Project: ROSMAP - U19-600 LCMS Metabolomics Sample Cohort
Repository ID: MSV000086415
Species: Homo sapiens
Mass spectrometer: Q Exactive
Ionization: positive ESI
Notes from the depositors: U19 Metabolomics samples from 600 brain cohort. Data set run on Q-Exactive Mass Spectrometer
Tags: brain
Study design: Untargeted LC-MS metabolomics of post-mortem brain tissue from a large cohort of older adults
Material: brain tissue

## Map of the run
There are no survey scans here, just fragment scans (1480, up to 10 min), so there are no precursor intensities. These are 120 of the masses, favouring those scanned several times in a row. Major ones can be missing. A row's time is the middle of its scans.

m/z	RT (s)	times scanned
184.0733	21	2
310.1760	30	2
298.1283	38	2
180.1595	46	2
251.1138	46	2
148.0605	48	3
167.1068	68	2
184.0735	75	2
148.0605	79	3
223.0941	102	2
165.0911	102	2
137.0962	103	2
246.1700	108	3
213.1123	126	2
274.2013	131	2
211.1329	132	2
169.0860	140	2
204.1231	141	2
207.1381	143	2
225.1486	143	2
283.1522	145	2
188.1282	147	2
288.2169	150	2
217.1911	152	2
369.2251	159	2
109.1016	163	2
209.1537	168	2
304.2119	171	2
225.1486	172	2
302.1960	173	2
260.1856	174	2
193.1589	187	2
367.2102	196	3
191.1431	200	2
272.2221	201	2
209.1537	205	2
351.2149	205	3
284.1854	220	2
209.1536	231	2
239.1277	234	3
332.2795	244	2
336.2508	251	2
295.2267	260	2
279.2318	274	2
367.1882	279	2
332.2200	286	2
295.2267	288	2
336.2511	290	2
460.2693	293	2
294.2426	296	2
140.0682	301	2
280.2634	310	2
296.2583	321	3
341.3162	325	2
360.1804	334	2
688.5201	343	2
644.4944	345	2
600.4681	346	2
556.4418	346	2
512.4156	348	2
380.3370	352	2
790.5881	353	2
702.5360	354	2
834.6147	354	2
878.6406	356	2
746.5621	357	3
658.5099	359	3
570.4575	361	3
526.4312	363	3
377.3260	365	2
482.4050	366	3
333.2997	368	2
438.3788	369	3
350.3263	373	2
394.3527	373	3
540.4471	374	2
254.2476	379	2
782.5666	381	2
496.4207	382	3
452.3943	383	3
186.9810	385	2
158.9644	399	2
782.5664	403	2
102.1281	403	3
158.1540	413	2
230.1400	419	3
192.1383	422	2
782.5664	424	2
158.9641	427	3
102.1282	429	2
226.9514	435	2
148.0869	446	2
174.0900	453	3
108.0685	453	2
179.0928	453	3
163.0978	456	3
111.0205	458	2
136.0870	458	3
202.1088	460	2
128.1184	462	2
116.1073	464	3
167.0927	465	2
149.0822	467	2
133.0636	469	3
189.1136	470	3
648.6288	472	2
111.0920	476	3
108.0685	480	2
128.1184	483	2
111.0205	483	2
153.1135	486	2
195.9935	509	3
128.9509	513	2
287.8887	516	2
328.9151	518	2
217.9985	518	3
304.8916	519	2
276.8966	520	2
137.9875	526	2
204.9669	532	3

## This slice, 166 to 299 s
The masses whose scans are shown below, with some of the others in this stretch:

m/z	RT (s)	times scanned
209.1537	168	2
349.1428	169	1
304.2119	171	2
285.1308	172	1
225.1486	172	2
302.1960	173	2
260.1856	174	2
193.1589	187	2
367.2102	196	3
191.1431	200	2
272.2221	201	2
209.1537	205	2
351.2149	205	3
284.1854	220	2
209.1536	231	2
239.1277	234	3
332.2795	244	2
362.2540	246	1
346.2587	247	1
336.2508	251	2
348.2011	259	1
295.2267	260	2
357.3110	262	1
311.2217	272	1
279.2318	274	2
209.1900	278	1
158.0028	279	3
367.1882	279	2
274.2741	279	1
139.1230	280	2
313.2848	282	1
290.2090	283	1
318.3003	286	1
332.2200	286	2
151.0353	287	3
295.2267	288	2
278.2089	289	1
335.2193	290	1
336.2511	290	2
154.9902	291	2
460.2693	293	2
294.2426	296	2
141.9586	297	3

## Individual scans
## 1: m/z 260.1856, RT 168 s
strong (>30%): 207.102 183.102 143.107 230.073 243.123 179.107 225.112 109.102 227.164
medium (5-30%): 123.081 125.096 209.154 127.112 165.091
Ion C13H26NO4+, likely [M+NH4]+ of C13H22O4; structure open. Confidence 0.87.
Assigned peaks: 183.102: C10H15O3+; 179.107: C11H15O2+; 165.091: C10H13O2+; 143.107: C8H15O2+ (loss of C5H11NO2); 127.112: C8H15O+ (loss of C5H11NO3); 125.096: C8H13O+ (loss of C5H13NO3); 123.081: C8H11O+; 109.102: C8H13+ (loss of C5H13NO4)

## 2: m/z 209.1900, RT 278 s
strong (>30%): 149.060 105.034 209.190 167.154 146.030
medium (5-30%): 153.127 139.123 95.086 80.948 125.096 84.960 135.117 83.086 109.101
Ion formula C14H25O+; adduct and structure open.

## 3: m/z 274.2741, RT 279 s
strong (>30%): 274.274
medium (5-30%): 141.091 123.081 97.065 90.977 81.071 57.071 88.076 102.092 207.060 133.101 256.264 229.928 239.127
Ion formula C16H36NO2+; adduct and structure open.

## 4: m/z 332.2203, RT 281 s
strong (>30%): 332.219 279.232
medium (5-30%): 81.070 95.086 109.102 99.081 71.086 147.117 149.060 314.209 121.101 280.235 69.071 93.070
Ion formula probably C18H31NNaO3+. A better scan would help confirm this. Confidence 0.81.
Assigned peaks: 332.219: C18H31NNaO3+ (precursor); 314.209: C18H29NNaO2+ (loss of H2O); 279.232: C18H31O2+ (loss of NNaO); 149.060: C9H9O2+; 147.117: C11H15+ (loss of C7H16NNaO3); 121.101: C9H13+; 109.102: C8H13+; 99.081: C6H11O+; 95.086: C7H11+; 93.070: C7H9+; 81.070: C6H9+; 71.086: C5H11+; 69.071: C5H9+

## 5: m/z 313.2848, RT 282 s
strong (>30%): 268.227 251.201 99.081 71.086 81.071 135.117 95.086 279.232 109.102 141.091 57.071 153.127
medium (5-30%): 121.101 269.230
Ion formula probably C18H37N2O2+. This ion alone may not settle the call. Confidence 0.79.
Assigned peaks: 268.227: C16H30NO2+ (loss of C2H7N); 153.127: C10H17O+ (loss of C8H20N2O); 141.091: C8H13O2+ (loss of C10H24N2); 135.117: C10H15+; 121.101: C9H13+; 109.102: C8H13+; 99.081: C6H11O+; 95.086: C7H11+; 81.071: C6H9+; 71.086: C5H11+; 57.071: C4H9+

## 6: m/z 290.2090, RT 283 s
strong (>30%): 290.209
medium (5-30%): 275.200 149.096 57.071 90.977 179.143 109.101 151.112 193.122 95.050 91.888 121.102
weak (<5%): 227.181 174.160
Ion formula probably C16H29NNaO2+. A better scan would help confirm this.

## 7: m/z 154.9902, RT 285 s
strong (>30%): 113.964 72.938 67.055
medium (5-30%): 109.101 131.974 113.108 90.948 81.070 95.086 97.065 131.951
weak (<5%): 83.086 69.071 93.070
Reads as iron adduct ion (FeC4H7N2O+). Confidence 0.94.

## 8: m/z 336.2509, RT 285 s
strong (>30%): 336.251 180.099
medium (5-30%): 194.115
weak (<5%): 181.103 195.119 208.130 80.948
Ion formula probably C18H35NNaO3+. A better scan would help confirm this. Confidence 0.73.
Structure candidates for C18H35NO3 [M+Na]+, most likely first: N-palmitoylglycine, CCCCCCCCCCCCCCCC(=O)NCC(=O)O (0.33); 9-(nonanoylamino)nonanoic Acid, CCCCCCCCC(=O)NCCCCCCCCC(=O)O (0.04); something else (0.63)
Assigned peaks: 336.251: C18H35NNaO3+ (precursor); 194.115: C9H17NNaO2+ (loss of C9H18O); 180.099: C8H15NNaO2+ (loss of C10H20O)

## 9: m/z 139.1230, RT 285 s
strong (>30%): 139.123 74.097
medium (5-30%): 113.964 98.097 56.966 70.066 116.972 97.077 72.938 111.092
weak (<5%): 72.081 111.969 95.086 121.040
Ion formula probably C8H15N2+. This spectrum alone may not be enough to confirm it. Confidence 0.73.
Assigned peaks: 139.123: C8H15N2+ (precursor); 111.092: C6H11N2+ (loss of C2H4); 98.097: C6H12N+ (loss of C2H3N); 97.077: C5H9N2+ (loss of C3H6); 95.086: C7H11+ (loss of CH4N2); 74.097: C4H12N+ (loss of C4H3N); 72.081: C4H10N+ (loss of C4H5N); 70.066: C4H8N+ (loss of C4H7N)

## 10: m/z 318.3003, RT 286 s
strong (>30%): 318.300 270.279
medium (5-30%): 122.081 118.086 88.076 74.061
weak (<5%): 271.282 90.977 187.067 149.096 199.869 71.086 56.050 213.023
Ion C18H40NO3+, likely [M+H]+ of C18H39NO3; structure open.

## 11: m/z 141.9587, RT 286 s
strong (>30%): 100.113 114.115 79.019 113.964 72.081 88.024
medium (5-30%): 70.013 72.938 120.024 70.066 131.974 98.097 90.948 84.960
Reads as iron adduct ion (FeC3H4NO2+). A better scan would help confirm this. Confidence 0.95.

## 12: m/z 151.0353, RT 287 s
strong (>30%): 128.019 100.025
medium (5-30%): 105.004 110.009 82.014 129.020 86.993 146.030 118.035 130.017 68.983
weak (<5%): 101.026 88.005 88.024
Reads as magnesium adduct ion (MgC5H7N2O2+). Confidence 0.79.

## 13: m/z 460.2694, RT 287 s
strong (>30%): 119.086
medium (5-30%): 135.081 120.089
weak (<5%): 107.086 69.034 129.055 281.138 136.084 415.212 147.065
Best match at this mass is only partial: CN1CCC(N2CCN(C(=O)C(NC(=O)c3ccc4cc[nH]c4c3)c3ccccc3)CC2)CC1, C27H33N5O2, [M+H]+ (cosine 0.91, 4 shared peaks). Formula candidates: C26H38NO6+ 0.80. Under C26H38NO6+: assigned ions: 135.081 C9H11O+, 119.086 C9H11+, 107.086 C8H11+, 69.034 C4H5O+.

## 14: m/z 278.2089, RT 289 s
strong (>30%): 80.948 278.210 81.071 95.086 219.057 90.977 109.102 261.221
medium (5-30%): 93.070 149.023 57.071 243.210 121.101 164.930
Ion formula C15H29NNaO2+; adduct and structure open. This ion alone may not settle the call. Confidence 0.98.
Assigned peaks: 278.210: C15H29NNaO2+ (precursor); 121.101: C9H13+; 109.102: C8H13+ (loss of C7H16NNaO2); 95.086: C7H11+ (loss of C8H18NNaO2); 93.070: C7H9+; 81.071: C6H9+ (loss of C9H20NNaO2); 57.071: C4H9+

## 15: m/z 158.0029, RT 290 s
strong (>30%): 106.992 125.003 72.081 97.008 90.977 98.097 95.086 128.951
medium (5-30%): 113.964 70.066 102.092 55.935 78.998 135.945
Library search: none. No confident formula.

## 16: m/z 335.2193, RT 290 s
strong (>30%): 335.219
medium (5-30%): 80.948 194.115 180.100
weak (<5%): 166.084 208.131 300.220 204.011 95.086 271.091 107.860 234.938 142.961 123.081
Ion formula C18H32NaO4+; adduct and structure open. A better scan would help confirm this.

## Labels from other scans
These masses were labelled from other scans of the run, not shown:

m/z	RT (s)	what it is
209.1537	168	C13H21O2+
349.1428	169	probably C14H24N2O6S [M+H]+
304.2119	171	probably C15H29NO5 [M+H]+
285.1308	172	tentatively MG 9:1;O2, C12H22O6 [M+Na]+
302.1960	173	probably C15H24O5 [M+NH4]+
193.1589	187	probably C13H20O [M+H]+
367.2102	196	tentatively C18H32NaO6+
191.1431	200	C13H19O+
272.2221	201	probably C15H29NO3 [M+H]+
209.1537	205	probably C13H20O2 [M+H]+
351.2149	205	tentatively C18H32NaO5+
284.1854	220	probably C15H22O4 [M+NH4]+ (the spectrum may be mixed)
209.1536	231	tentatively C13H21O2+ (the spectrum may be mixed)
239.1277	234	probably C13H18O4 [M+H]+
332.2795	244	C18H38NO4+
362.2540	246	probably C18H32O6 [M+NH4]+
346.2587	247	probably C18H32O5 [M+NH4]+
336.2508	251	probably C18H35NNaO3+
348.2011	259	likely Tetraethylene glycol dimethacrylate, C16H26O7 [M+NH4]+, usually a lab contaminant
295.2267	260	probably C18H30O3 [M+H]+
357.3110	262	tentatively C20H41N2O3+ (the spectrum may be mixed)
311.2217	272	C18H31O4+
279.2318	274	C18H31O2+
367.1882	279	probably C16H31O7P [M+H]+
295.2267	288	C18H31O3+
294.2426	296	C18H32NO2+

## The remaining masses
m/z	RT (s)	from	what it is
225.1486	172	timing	probably [M+H-H2O]+ of the molecule that gives 260.1856 (C13H22O4)
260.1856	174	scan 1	probably C13H22O4 [M+NH4]+
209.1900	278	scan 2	probably C14H25O+
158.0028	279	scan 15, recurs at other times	not assigned (perhaps background, or a peak's tail)
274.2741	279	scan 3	probably C16H36NO2+
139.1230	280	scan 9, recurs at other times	tentatively C8H15N2+ (perhaps background, or a peak's tail)
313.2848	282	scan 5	tentatively C18H37N2O2+
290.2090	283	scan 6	tentatively C16H29NNaO2+
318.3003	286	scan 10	probably C18H39NO3 [M+H]+
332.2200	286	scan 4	tentatively C18H31NNaO3+
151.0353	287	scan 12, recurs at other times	probably a magnesium adduct ion (perhaps background, or a peak's tail)
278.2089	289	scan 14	probably C15H29NNaO2+
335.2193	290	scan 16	probably C18H32NaO4+
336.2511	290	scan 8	tentatively C18H35NNaO3+
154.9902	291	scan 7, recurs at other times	probably an iron adduct ion (perhaps background, or a peak's tail)
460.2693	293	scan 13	not assigned
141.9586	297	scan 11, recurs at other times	probably an iron adduct ion (perhaps background, or a peak's tail)

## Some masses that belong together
- At 174 s, 2 masses probably come from one molecule, C13H22O4: 260.1856 [M+NH4]+ and 225.1486 [M+H-H2O]+.